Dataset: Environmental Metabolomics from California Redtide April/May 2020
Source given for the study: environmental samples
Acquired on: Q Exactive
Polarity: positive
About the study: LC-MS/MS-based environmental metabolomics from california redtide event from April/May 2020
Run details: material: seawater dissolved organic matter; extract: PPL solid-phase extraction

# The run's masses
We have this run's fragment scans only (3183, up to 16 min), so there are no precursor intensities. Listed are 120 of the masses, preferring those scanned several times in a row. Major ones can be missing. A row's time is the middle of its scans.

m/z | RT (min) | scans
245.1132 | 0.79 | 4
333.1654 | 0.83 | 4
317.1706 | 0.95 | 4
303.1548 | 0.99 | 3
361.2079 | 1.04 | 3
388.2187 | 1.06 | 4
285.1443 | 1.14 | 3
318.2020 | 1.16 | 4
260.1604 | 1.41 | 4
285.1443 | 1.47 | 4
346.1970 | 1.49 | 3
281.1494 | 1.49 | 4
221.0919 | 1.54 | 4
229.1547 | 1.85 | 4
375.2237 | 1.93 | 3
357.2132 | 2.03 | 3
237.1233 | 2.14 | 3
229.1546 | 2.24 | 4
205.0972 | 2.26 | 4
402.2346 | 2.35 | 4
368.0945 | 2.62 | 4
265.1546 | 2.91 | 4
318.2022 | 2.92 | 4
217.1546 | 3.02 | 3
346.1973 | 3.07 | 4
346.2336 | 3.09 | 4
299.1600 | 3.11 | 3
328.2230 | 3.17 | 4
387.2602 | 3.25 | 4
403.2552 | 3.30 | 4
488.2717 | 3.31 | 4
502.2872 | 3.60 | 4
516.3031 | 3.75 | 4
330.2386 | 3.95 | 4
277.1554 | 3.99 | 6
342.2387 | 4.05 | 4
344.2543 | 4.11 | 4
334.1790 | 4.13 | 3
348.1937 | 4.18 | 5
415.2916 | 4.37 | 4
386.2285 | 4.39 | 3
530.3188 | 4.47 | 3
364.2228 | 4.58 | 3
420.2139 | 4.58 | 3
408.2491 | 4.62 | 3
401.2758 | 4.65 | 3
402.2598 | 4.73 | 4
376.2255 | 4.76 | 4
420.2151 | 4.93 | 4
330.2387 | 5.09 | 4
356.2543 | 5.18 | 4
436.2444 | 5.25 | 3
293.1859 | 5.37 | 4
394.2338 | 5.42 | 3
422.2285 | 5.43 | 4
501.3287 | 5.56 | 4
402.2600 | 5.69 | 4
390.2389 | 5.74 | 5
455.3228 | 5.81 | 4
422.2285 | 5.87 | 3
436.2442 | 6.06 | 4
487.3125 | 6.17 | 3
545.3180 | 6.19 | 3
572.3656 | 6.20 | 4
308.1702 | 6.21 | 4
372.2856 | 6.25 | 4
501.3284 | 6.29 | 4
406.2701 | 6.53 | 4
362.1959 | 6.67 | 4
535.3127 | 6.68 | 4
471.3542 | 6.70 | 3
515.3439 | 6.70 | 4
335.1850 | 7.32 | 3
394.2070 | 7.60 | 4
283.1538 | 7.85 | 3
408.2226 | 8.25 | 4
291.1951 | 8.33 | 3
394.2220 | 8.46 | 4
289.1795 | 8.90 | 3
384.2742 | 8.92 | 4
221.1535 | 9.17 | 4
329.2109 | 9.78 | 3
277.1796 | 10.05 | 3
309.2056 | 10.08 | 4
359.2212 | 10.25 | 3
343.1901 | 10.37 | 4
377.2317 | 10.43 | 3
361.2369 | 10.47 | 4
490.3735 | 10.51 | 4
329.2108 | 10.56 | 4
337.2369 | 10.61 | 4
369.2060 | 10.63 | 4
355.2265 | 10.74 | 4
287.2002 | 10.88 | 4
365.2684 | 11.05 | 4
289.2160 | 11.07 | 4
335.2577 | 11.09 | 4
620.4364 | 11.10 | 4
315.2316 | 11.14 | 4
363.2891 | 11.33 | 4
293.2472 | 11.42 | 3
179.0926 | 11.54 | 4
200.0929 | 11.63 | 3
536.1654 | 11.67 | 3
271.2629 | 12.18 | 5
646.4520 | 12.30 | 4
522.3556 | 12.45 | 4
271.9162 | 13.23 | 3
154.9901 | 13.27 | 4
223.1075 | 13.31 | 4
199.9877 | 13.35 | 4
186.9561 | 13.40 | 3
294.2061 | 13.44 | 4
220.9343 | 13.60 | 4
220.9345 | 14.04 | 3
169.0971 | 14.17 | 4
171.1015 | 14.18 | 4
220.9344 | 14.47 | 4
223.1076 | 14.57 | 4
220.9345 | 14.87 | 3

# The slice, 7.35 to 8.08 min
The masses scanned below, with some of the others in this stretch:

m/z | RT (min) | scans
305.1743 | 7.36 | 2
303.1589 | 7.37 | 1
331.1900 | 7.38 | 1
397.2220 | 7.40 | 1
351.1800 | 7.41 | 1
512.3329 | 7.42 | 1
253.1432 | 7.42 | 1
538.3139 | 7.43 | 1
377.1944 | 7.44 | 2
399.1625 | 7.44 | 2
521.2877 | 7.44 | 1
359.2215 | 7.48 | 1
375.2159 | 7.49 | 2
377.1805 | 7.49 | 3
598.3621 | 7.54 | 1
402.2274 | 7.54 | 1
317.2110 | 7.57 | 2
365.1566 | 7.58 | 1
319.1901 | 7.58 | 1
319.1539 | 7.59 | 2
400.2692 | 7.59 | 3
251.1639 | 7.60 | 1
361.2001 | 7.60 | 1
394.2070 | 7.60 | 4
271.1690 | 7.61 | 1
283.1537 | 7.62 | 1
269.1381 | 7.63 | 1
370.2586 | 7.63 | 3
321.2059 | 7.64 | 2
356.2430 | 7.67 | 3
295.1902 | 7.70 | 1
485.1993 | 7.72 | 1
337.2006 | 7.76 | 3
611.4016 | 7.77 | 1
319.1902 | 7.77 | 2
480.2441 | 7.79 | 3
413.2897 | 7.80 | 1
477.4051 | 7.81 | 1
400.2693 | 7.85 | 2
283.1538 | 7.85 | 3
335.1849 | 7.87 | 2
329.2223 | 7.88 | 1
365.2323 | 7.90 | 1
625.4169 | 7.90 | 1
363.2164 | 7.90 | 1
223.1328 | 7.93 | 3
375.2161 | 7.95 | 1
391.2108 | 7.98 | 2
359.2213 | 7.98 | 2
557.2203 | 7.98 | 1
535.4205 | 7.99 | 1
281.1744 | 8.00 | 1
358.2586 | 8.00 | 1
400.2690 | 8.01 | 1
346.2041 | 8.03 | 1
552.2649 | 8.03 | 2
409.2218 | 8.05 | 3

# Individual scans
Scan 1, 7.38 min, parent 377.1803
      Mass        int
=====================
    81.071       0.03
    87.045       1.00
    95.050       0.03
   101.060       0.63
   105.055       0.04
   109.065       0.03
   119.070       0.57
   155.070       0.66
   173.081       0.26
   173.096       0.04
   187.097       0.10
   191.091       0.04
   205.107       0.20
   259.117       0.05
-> Likely formula C17H28O9 ([M+H]+, ion C17H29O9+).
Chance of each structure for C17H28O9 [M+H]+: COC(=O)CC(C)OC(=O)CC(C)OC(=O)CC(C)OC(=O)CC(C)O (in silico), p=0.06; COC(C)CC(=O)OC(C)CC(=O)OC(C)CC(=O)OC(C)CC(=O)O (in silico), p=0.04; not listed, p=0.90
Peak assignments: 87.045: C4H7O2+; 101.060: C5H9O2+; 105.055: C4H9O3+; 119.070: C5H11O3+; 155.070: C8H11O3+; 173.081: C8H13O4+; 173.096: C12H13O+; 187.097: C9H15O4+; 205.107: C9H17O5+; 259.117: C12H19O6+

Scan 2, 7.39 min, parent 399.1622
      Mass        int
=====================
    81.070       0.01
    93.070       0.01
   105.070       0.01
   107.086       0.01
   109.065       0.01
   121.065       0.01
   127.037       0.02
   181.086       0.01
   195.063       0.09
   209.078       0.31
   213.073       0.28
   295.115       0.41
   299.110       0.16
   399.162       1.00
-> Appears at about the same time as scan 1, and together they fit one molecule, C17H28O9, as [M+H]+ there and [M+Na]+ here. The ion is then C17H28NaO9+.
Chance of each structure for C17H28O9 [M+Na]+: COC(=O)CC(C)OC(=O)CC(C)OC(=O)CC(C)OC(=O)CC(C)O (in silico), p=0.15; not listed, p=0.85
Peak assignments: 127.037: C4H8NaO3+; 195.063: C8H12NaO4+; 209.078: C9H14NaO4+; 213.073: C8H14NaO5+; 295.115: C13H20NaO6+; 299.110: C12H20NaO7+; 399.162: C17H28NaO9+ (precursor)

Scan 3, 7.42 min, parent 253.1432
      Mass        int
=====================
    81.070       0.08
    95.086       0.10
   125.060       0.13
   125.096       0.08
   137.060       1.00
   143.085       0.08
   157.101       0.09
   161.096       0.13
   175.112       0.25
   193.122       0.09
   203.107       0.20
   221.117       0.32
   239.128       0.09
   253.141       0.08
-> Likely formula C14H20O4 ([M+H]+, ion C14H21O4+).
Peak assignments: 81.070: C6H9+; 95.086: C7H11+; 125.060: C7H9O2+; 125.096: C8H13O+; 137.060: C8H9O2+; 143.085: C11H11+; 157.101: C12H13+; 161.096: C11H13O+ (loss of C3H8O3); 175.112: C12H15O+ (loss of C2H6O3); 193.122: C12H17O2+ (loss of C2H4O2); 203.107: C13H15O2+; 221.117: C13H17O3+ (loss of CH4O); 239.128: C13H19O4+ (loss of CH2)

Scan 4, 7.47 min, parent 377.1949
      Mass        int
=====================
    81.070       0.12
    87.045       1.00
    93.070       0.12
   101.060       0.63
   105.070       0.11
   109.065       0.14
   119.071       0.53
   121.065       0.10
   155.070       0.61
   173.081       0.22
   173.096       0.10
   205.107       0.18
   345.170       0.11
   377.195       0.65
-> Best ion formula, uncertain: C21H29O6+.
Peak assignments: 81.070: C6H9+; 87.045: C4H7O2+; 93.070: C7H9+; 101.060: C5H9O2+; 105.070: C8H9+; 109.065: C7H9O+; 119.071: C5H11O3+; 121.065: C8H9O+; 155.070: C8H11O3+; 173.081: C8H13O4+; 173.096: C12H13O+; 205.107: C9H17O5+; 345.170: C20H25O5+ (loss of CH4O); 377.195: C21H29O6+ (precursor)

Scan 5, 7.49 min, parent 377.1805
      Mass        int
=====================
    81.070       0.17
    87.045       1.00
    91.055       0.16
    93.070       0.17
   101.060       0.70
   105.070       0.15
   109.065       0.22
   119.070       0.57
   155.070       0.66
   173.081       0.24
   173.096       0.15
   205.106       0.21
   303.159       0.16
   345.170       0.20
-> Likely formula C17H28O9 ([M+H]+, ion C17H29O9+).
Chance of each structure for C17H28O9 [M+H]+: COC(=O)CC(C)OC(=O)CC(C)OC(=O)CC(C)OC(=O)CC(C)O (in silico), p=0.06; COC(C)CC(=O)OC(C)CC(=O)OC(C)CC(=O)OC(C)CC(=O)O (in silico), p=0.04; not listed, p=0.90
Peak assignments: 81.070: C6H9+; 87.045: C4H7O2+; 91.055: C7H7+; 93.070: C7H9+; 101.060: C5H9O2+; 105.070: C8H9+; 109.065: C7H9O+; 119.070: C5H11O3+; 155.070: C8H11O3+; 173.081: C8H13O4+; 173.096: C12H13O+; 205.106: C9H17O5+

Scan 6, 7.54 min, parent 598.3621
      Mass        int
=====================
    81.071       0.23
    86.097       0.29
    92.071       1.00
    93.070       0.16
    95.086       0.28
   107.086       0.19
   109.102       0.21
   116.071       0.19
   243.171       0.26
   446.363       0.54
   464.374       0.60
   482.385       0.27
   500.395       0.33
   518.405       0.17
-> Mass differences fit SO3 to 518.405. By mass alone: 116.071 C5H10NO2+, 109.102 C8H13+, 107.086 C8H11+, 95.086 C7H11+, 93.070 C7H9+, 92.071 C3H10NO2+, 86.097 C5H12N+. Commonly read as 86.097 (leucine or isoleucine immonium), though other structures fit.

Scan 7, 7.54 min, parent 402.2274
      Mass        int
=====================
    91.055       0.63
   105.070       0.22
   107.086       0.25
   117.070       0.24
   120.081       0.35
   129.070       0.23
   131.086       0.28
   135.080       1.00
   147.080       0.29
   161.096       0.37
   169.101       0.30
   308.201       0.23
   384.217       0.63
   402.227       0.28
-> The ion is C23H32NO5+.
Peak assignments: 91.055: C7H7+; 105.070: C8H9+; 107.086: C8H11+; 117.070: C9H9+; 120.081: C8H10N+; 129.070: C10H9+; 131.086: C10H11+; 135.080: C9H11O+; 147.080: C10H11O+; 161.096: C11H13O+; 169.101: C13H13+; 308.201: C21H26NO+ (loss of C2H6O4); 384.217: C23H30NO4+ (loss of H2O); 402.227: C23H32NO5+ (precursor)

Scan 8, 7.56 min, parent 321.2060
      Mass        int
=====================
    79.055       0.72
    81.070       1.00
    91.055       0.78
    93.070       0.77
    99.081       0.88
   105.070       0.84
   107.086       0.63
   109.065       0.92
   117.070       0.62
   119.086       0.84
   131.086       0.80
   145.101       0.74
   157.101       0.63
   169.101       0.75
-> Likely formula C19H28O4 ([M+H]+, ion C19H29O4+).
Peak assignments: 79.055: C6H7+; 81.070: C6H9+; 91.055: C7H7+; 93.070: C7H9+; 99.081: C6H11O+; 105.070: C8H9+; 107.086: C8H11+; 109.065: C7H9O+; 117.070: C9H9+; 119.086: C9H11+; 131.086: C10H11+; 145.101: C11H13+; 157.101: C12H13+; 169.101: C13H13+

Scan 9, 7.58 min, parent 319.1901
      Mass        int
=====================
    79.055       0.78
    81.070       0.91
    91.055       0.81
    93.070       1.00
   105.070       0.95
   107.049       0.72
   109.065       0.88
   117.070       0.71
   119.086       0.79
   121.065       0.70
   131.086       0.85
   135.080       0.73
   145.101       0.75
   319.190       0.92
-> Likely formula C19H26O4 ([M+H]+, ion C19H27O4+).
Peak assignments: 79.055: C6H7+; 81.070: C6H9+; 91.055: C7H7+; 93.070: C7H9+; 105.070: C8H9+; 107.049: C7H7O+; 109.065: C7H9O+; 117.070: C9H9+; 119.086: C9H11+; 121.065: C8H9O+; 131.086: C10H11+; 135.080: C9H11O+; 145.101: C11H13+; 319.190: C19H27O4+ (precursor)

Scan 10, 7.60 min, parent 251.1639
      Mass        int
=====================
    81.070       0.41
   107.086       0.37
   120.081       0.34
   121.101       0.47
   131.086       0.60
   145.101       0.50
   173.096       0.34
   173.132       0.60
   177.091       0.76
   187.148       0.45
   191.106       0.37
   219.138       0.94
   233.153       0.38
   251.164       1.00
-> Precursor ion composition C15H23O3+; no structure assigned.
Peak assignments: 81.070: C6H9+; 107.086: C8H11+; 121.101: C9H13+; 131.086: C10H11+; 145.101: C11H13+; 173.096: C12H13O+; 173.132: C13H17+ (loss of C2H6O3); 177.091: C11H13O2+ (loss of C4H10O); 187.148: C14H19+ (loss of CH2O2 + H2O); 191.106: C12H15O2+ (loss of C3H8O); 219.138: C14H19O2+ (loss of CH4O); 233.153: C15H21O2+ (loss of H2O); 251.164: C15H23O3+ (precursor)

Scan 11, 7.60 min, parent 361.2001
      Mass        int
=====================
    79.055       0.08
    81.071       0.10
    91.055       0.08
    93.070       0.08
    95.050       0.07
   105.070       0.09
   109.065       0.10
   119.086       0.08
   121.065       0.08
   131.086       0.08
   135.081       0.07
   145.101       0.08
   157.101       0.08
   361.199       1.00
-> The ion is C21H29O5+.
Peak assignments: 79.055: C6H7+; 81.071: C6H9+; 91.055: C7H7+; 93.070: C7H9+; 95.050: C6H7O+; 105.070: C8H9+; 109.065: C7H9O+; 119.086: C9H11+; 121.065: C8H9O+; 131.086: C10H11+; 135.081: C9H11O+; 145.101: C11H13+; 157.101: C12H13+; 361.199: C21H29O5+ (precursor)

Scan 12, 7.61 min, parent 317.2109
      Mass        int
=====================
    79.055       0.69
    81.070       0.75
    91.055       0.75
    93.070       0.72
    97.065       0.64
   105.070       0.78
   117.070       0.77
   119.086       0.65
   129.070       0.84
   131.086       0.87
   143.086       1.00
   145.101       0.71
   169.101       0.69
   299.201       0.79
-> The ion is C20H29O3+.
Chance of each structure for C20H28O3 [M+H]+: CCC=CC=COC=CC=CCC=CCC=CCCCC(=O)O, p=0.04; CCC=CCC=CC=CC=CC1OC(=O)CCCC=CCC1O, p=0.04; CCC=CCC1C(=O)C=CC1CC=CCC=CCCCC(=O)O, p=0.03; not listed, p=0.89
Peak assignments: 79.055: C6H7+; 81.070: C6H9+; 91.055: C7H7+; 93.070: C7H9+; 97.065: C6H9O+; 105.070: C8H9+; 117.070: C9H9+; 119.086: C9H11+; 129.070: C10H9+; 131.086: C10H11+; 143.086: C11H11+; 145.101: C11H13+; 169.101: C13H13+; 299.201: C20H27O2+ (loss of H2O)

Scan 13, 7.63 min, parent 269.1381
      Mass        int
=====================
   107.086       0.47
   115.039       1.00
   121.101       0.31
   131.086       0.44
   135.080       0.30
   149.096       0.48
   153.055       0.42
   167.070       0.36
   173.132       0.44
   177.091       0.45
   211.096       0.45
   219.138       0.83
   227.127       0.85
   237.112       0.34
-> The ion is C14H21O5+.
Peak assignments: 107.086: C8H11+; 115.039: C5H7O3+; 121.101: C9H13+; 131.086: C10H11+; 135.080: C9H11O+; 149.096: C10H13O+; 153.055: C8H9O3+; 167.070: C9H11O3+; 173.132: C13H17+ (loss of CH4O5); 177.091: C11H13O2+ (loss of C3H8O3); 211.096: C11H15O4+ (loss of C3H6O); 227.127: C12H19O4+ (loss of C2H2O); 237.112: C13H17O4+ (loss of CH4O)

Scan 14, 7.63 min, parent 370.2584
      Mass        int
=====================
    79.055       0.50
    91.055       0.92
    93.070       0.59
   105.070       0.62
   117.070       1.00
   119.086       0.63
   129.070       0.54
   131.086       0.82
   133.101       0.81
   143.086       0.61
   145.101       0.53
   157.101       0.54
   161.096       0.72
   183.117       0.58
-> Likely formula C20H32O5 ([M+NH4]+, ion C20H36NO5+).
Peak assignments: 79.055: C6H7+; 91.055: C7H7+; 93.070: C7H9+; 105.070: C8H9+; 117.070: C9H9+; 119.086: C9H11+; 129.070: C10H9+; 131.086: C10H11+; 133.101: C10H13+; 143.086: C11H11+; 145.101: C11H13+; 157.101: C12H13+; 161.096: C11H13O+; 183.117: C14H15+

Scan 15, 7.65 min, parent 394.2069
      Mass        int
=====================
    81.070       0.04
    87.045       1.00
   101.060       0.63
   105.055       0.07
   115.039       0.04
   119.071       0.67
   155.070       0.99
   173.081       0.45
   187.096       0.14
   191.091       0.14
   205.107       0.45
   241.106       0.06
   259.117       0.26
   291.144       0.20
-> Likely formula C17H28O9 ([M+NH4]+, ion C17H32NO9+). Likely class: Carboxylic acids and derivatives.
Peak assignments: 87.045: C4H7O2+; 101.060: C5H9O2+; 105.055: C4H9O3+; 119.071: C5H11O3+; 155.070: C8H11O3+; 173.081: C8H13O4+; 187.096: C9H15O4+; 191.091: C8H15O5+; 205.107: C9H17O5+; 259.117: C12H19O6+; 291.144: C13H23O7+

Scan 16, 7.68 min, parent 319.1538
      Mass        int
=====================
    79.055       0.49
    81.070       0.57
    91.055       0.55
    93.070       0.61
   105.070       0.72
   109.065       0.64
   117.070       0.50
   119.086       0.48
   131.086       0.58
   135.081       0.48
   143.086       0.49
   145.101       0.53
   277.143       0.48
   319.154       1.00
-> Likely formula C18H22O5 ([M+H]+, ion C18H23O5+).
Peak assignments: 79.055: C6H7+; 81.070: C6H9+; 91.055: C7H7+; 93.070: C7H9+; 105.070: C8H9+; 109.065: C7H9O+; 117.070: C9H9+; 119.086: C9H11+; 131.086: C10H11+; 135.081: C9H11O+; 143.086: C11H11+; 145.101: C11H13+; 277.143: C16H21O4+ (loss of C2H2O); 319.154: C18H23O5+ (precursor)

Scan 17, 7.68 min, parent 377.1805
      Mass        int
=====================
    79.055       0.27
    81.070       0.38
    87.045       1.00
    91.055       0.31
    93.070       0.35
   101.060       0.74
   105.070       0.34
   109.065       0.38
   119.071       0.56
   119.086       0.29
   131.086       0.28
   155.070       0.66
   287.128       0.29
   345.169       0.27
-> Likely formula C17H28O9 ([M+H]+, ion C17H29O9+).
Chance of each structure for C17H28O9 [M+H]+: COC(=O)CC(C)OC(=O)CC(C)OC(=O)CC(C)OC(=O)CC(C)O (in silico), p=0.06; COC(C)CC(=O)OC(C)CC(=O)OC(C)CC(=O)OC(C)CC(=O)O (in silico), p=0.04; not listed, p=0.90
Peak assignments: 79.055: C6H7+; 81.070: C6H9+; 87.045: C4H7O2+; 91.055: C7H7+; 93.070: C7H9+; 101.060: C5H9O2+; 105.070: C8H9+; 109.065: C7H9O+; 119.071: C5H11O3+; 119.086: C9H11+; 131.086: C10H11+; 155.070: C8H11O3+; 287.128: C17H19O4+

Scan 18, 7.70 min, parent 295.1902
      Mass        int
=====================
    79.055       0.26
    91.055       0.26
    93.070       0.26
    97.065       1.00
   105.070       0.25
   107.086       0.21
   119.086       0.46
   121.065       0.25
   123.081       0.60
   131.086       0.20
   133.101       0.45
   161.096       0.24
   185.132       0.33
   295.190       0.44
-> Likely formula C17H26O4 ([M+H]+, ion C17H27O4+).
Peak assignments: 79.055: C6H7+; 91.055: C7H7+; 93.070: C7H9+; 97.065: C6H9O+; 105.070: C8H9+; 107.086: C8H11+; 119.086: C9H11+; 121.065: C8H9O+; 123.081: C8H11O+; 131.086: C10H11+; 133.101: C10H13+; 161.096: C11H13O+; 185.132: C14H17+; 295.190: C17H27O4+ (precursor)

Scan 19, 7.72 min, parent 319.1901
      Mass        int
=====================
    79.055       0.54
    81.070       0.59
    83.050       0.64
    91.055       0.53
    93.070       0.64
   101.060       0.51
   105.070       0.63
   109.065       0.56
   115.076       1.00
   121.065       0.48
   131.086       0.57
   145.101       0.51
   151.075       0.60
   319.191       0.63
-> A weak lead: FA 18:6;O2 methyl ester, C19H26O4, [M+H]+.
Peak assignments: 79.055: C6H7+; 81.070: C6H9+; 83.050: C5H7O+; 91.055: C7H7+; 93.070: C7H9+; 101.060: C5H9O2+; 105.070: C8H9+; 109.065: C7H9O+; 115.076: C6H11O2+; 121.065: C8H9O+; 131.086: C10H11+; 145.101: C11H13+; 151.075: C9H11O2+; 319.191: C19H27O4+ (precursor)

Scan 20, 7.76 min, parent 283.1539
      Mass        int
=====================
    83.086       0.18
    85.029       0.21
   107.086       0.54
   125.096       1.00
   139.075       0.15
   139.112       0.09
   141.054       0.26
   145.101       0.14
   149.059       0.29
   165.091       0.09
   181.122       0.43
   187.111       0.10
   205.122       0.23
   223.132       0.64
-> Likely formula C15H22O5 ([M+H]+, ion C15H23O5+).
Peak assignments: 83.086: C6H11+; 85.029: C4H5O2+; 107.086: C8H11+; 125.096: C8H13O+; 139.075: C8H11O2+; 139.112: C9H15O+; 141.054: C7H9O3+; 145.101: C11H13+; 149.059: C9H9O2+; 165.091: C10H13O2+; 181.122: C11H17O2+; 187.111: C13H15O+; 205.122: C13H17O2+ (loss of C2H6O3); 223.132: C13H19O3+ (loss of C2H4O2)

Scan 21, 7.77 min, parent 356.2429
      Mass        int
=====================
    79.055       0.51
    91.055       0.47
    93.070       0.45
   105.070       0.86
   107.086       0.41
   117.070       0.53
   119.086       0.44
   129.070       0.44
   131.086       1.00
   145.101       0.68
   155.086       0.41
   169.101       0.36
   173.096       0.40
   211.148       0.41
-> Likely formula C19H30O5 ([M+NH4]+, ion C19H34NO5+).
Peak assignments: 79.055: C6H7+; 91.055: C7H7+; 93.070: C7H9+; 105.070: C8H9+; 107.086: C8H11+; 117.070: C9H9+; 119.086: C9H11+; 129.070: C10H9+; 131.086: C10H11+; 145.101: C11H13+; 155.086: C12H11+; 169.101: C13H13+; 173.096: C12H13O+; 211.148: C16H19+

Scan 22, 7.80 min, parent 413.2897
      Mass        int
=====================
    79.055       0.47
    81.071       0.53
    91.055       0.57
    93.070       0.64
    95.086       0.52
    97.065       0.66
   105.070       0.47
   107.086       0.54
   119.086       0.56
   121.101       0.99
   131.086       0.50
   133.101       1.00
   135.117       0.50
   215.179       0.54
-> Best ion formula, uncertain: C23H41O6+.
Peak assignments: 79.055: C6H7+; 81.071: C6H9+; 91.055: C7H7+; 93.070: C7H9+; 95.086: C7H11+; 97.065: C6H9O+; 105.070: C8H9+; 107.086: C8H11+; 119.086: C9H11+; 121.101: C9H13+; 131.086: C10H11+; 133.101: C10H13+; 135.117: C10H15+; 215.179: C16H23+

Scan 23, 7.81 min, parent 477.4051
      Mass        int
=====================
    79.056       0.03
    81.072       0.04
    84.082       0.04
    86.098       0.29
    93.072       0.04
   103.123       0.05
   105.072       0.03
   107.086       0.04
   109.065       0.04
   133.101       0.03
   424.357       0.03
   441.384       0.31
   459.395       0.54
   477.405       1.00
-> Likely formula C29H52N2O3 ([M+H]+, ion C29H53N2O3+). Likely class: Steroids and steroid derivatives.
Chance of each structure for C29H52N2O3 [M+H]+: CC(CCC(=O)NCCCCCN)C1CCC2C3CC(O)C4CC(O)CCC4(C)C3CCC12C (in silico), p=0.19; not listed, p=0.81
Peak assignments: 103.123: C5H15N2+; 107.086: C8H11+; 109.065: C7H9O+; 133.101: C10H13+; 424.357: C29H46NO+ (loss of 2 H2O + NH3); 441.384: C29H49N2O+ (loss of 2 H2O); 459.395: C29H51N2O2+ (loss of H2O); 477.405: C29H53N2O3+ (precursor)

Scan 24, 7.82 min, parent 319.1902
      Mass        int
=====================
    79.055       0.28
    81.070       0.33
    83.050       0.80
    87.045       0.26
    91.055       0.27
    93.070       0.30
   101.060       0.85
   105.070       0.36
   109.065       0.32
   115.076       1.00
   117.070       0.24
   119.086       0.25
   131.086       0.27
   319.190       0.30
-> A weak lead: FA 18:6;O2 methyl ester, C19H26O4, [M+H]+.
Peak assignments: 79.055: C6H7+; 81.070: C6H9+; 83.050: C5H7O+; 87.045: C4H7O2+; 91.055: C7H7+; 93.070: C7H9+; 101.060: C5H9O2+; 105.070: C8H9+; 109.065: C7H9O+; 115.076: C6H11O2+; 117.070: C9H9+; 119.086: C9H11+; 131.086: C10H11+; 319.190: C19H27O4+ (precursor)

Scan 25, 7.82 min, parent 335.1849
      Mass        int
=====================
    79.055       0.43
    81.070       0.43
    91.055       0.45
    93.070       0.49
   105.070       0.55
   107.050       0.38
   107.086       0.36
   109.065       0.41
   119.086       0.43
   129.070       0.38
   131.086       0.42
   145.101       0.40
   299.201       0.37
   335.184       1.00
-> The ion is C19H27O5+.
Peak assignments: 79.055: C6H7+; 81.070: C6H9+; 91.055: C7H7+; 93.070: C7H9+; 105.070: C8H9+; 107.050: C7H7O+; 107.086: C8H11+; 109.065: C7H9O+; 119.086: C9H11+; 129.070: C10H9+; 131.086: C10H11+; 145.101: C11H13+; 335.184: C19H27O5+ (precursor)

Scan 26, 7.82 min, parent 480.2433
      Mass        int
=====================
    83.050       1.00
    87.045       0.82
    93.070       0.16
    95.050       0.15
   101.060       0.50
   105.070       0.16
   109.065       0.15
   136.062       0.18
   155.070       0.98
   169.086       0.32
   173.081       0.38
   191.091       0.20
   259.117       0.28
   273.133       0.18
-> Likely formula C21H34O11 ([M+NH4]+, ion C21H38NO11+). Likely class: Carboxylic acids and derivatives.
Peak assignments: 83.050: C5H7O+; 87.045: C4H7O2+; 93.070: C7H9+; 95.050: C6H7O+; 101.060: C5H9O2+; 105.070: C8H9+; 109.065: C7H9O+; 155.070: C8H11O3+; 169.086: C9H13O3+; 173.081: C8H13O4+; 191.091: C8H15O5+; 273.133: C13H21O6+

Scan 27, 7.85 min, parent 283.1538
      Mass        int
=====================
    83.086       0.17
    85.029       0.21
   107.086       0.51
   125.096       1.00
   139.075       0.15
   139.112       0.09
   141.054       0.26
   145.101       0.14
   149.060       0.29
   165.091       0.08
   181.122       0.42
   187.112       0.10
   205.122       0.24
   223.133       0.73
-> Likely formula C15H22O5 ([M+H]+, ion C15H23O5+).
Peak assignments: 83.086: C6H11+; 85.029: C4H5O2+; 107.086: C8H11+; 125.096: C8H13O+; 139.075: C8H11O2+; 139.112: C9H15O+; 141.054: C7H9O3+; 145.101: C11H13+; 149.060: C9H9O2+; 165.091: C10H13O2+; 181.122: C11H17O2+; 187.112: C13H15O+; 205.122: C13H17O2+ (loss of C2H6O3); 223.133: C13H19O3+ (loss of C2H4O2)

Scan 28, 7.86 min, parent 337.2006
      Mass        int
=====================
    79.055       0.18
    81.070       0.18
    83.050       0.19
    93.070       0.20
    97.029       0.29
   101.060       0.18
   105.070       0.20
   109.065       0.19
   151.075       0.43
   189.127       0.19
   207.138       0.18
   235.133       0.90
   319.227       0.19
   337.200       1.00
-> The ion is C19H29O5+.
Peak assignments: 79.055: C6H7+; 81.070: C6H9+; 83.050: C5H7O+; 93.070: C7H9+; 97.029: C5H5O2+; 101.060: C5H9O2+; 105.070: C8H9+; 109.065: C7H9O+; 151.075: C9H11O2+; 189.127: C13H17O+; 207.138: C13H19O2+; 235.133: C14H19O3+; 337.200: C19H29O5+ (precursor)

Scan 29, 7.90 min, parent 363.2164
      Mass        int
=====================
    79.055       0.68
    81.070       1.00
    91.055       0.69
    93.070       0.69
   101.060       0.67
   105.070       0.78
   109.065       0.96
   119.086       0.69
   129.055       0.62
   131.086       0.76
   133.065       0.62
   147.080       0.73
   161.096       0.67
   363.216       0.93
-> Likely formula C21H30O5 ([M+H]+, ion C21H31O5+).
Peak assignments: 79.055: C6H7+; 81.070: C6H9+; 91.055: C7H7+; 93.070: C7H9+; 101.060: C5H9O2+; 105.070: C8H9+; 109.065: C7H9O+; 119.086: C9H11+; 129.055: C6H9O3+; 131.086: C10H11+; 133.065: C9H9O+; 147.080: C10H11O+; 161.096: C11H13O+; 363.216: C21H31O5+ (precursor)

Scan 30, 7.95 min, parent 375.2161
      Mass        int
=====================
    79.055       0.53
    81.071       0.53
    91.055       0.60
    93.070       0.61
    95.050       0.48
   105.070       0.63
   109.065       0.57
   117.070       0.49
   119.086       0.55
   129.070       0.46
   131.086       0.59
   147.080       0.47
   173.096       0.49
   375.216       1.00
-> The ion is C22H31O5+.
Peak assignments: 79.055: C6H7+; 81.071: C6H9+; 91.055: C7H7+; 93.070: C7H9+; 95.050: C6H7O+; 105.070: C8H9+; 109.065: C7H9O+; 117.070: C9H9+; 119.086: C9H11+; 129.070: C10H9+; 131.086: C10H11+; 147.080: C10H11O+; 173.096: C12H13O+; 375.216: C22H31O5+ (precursor)

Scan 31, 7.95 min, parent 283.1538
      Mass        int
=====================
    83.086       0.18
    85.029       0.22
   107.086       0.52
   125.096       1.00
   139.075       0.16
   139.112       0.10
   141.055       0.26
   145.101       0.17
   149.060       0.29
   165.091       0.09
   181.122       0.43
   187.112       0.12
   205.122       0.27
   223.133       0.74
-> Likely formula C15H22O5 ([M+H]+, ion C15H23O5+).
Peak assignments: 83.086: C6H11+; 85.029: C4H5O2+; 107.086: C8H11+; 125.096: C8H13O+; 139.075: C8H11O2+; 139.112: C9H15O+; 141.055: C7H9O3+; 145.101: C11H13+; 149.060: C9H9O2+; 165.091: C10H13O2+; 181.122: C11H17O2+; 187.112: C13H15O+; 205.122: C13H17O2+ (loss of C2H6O3); 223.133: C13H19O3+ (loss of C2H4O2)

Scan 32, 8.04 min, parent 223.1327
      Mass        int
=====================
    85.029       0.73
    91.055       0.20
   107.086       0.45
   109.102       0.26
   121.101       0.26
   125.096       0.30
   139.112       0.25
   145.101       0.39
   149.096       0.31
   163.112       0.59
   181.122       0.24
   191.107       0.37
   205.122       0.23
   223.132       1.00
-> The ion is C13H19O3+.
Peak assignments: 85.029: C4H5O2+; 91.055: C7H7+; 107.086: C8H11+; 109.102: C8H13+; 121.101: C9H13+; 125.096: C8H13O+ (loss of C5H6O2); 139.112: C9H15O+ (loss of C4H4O2); 145.101: C11H13+ (loss of C2H6O3); 149.096: C10H13O+ (loss of C3H6O2); 163.112: C11H15O+ (loss of C2H4O2); 181.122: C11H17O2+ (loss of C2H2O); 191.107: C12H15O2+ (loss of CH4O); 205.122: C13H17O2+ (loss of H2O); 223.132: C13H19O3+ (precursor)

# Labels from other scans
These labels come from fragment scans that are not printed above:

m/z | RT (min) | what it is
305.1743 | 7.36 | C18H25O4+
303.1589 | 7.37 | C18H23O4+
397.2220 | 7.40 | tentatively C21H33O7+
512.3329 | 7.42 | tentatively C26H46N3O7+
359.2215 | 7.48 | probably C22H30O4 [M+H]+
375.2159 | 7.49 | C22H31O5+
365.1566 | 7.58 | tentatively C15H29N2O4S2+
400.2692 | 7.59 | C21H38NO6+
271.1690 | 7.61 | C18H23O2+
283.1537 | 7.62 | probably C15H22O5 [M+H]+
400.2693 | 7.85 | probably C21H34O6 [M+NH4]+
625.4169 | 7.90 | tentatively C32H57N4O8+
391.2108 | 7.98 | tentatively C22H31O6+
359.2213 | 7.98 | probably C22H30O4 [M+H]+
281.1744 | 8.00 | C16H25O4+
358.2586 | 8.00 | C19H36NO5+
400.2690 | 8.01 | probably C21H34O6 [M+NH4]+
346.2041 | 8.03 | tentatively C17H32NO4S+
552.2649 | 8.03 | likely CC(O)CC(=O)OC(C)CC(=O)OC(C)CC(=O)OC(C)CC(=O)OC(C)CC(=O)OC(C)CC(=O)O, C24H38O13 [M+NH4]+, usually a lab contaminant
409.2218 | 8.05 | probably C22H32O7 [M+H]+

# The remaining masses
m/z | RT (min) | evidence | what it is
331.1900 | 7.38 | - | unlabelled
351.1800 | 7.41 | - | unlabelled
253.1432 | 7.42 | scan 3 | probably C14H20O4 [M+H]+
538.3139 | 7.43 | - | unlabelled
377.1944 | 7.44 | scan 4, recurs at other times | tentatively C21H29O6+ (perhaps background, or a peak's tail)
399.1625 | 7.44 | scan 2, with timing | probably [M+Na]+ of the molecule that gives 377.1805 (C17H28O9)
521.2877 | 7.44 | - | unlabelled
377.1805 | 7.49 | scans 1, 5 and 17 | probably C17H28O9 [M+H]+
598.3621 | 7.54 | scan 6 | unlabelled
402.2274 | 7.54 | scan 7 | C23H32NO5+
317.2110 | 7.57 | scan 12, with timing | probably [M+H-2H2O]+ of the molecule that gives 370.2586 (C20H32O5)
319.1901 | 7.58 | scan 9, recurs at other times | probably C19H26O4 [M+H]+ (perhaps background, or a peak's tail)
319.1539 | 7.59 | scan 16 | probably C18H22O5 [M+H]+
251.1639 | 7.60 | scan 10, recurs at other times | C15H23O3+ (perhaps background, or a peak's tail)
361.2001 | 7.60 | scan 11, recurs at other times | C21H29O5+ (perhaps background, or a peak's tail)
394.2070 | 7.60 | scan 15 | probably C17H28O9 [M+NH4]+
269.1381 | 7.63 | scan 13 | C14H21O5+
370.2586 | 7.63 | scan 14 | probably C20H32O5 [M+NH4]+
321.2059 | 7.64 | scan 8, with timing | probably [M+H-H2O]+ of the molecule that gives 356.2430 (C19H30O5)
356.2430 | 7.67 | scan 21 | probably C19H30O5 [M+NH4]+
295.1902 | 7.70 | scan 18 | probably C17H26O4 [M+H]+
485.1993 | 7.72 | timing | probably [M+Na]+ of the molecule that gives 480.2441 (C21H34O11)
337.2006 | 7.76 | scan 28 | C19H29O5+
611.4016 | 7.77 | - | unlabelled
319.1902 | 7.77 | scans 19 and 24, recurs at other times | tentatively FA 18:6;O2 methyl ester, C19H26O4 [M+H]+ (perhaps background, or a peak's tail)
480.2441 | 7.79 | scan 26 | probably C21H34O11 [M+NH4]+
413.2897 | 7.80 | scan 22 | tentatively C23H41O6+
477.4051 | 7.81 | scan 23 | probably C29H52N2O3 [M+H]+
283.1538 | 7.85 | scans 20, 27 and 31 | probably C15H22O5 [M+H]+
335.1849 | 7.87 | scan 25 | C19H27O5+
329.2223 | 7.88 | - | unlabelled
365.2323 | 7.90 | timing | probably [M+H-H2O]+ of the molecule that gives 400.2693 (C21H34O6)
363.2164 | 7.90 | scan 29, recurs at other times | probably C21H30O5 [M+H]+ (perhaps background, or a peak's tail)
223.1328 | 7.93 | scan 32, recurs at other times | C13H19O3+ (perhaps background, or a peak's tail)
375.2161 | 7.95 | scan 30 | C22H31O5+
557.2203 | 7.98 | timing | probably [M+Na]+ of the molecule that gives 552.2649 (C24H38O13), usually a lab contaminant
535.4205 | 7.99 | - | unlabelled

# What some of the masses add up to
- At 7.49 min, 2 masses probably come from one molecule, C17H28O9: 377.1805 [M+H]+ and 399.1625 [M+Na]+.
- At 7.63 min, 2 masses probably come from one molecule, C20H32O5: 370.2586 [M+NH4]+ and 317.2110 [M+H-2H2O]+.
- At 7.67 min, 2 masses probably come from one molecule, C19H30O5: 356.2430 [M+NH4]+ and 321.2059 [M+H-H2O]+.
- At 7.79 min, 2 masses probably come from one molecule, C21H34O11: 480.2441 [M+NH4]+ and 485.1993 [M+Na]+.
- At 7.85 min, 2 masses probably come from one molecule, C21H34O6: 400.2693 [M+NH4]+ and 365.2323 [M+H-H2O]+.
- At 8.03 min, 2 masses probably come from one molecule, likely CC(O)CC(=O)OC(C)CC(=O)OC(C)CC(=O)OC(C)CC(=O)OC(C)CC(=O)OC(C)CC(=O)O (C24H38O13), usually a lab contaminant: 552.2649 [M+NH4]+ and 557.2203 [M+Na]+.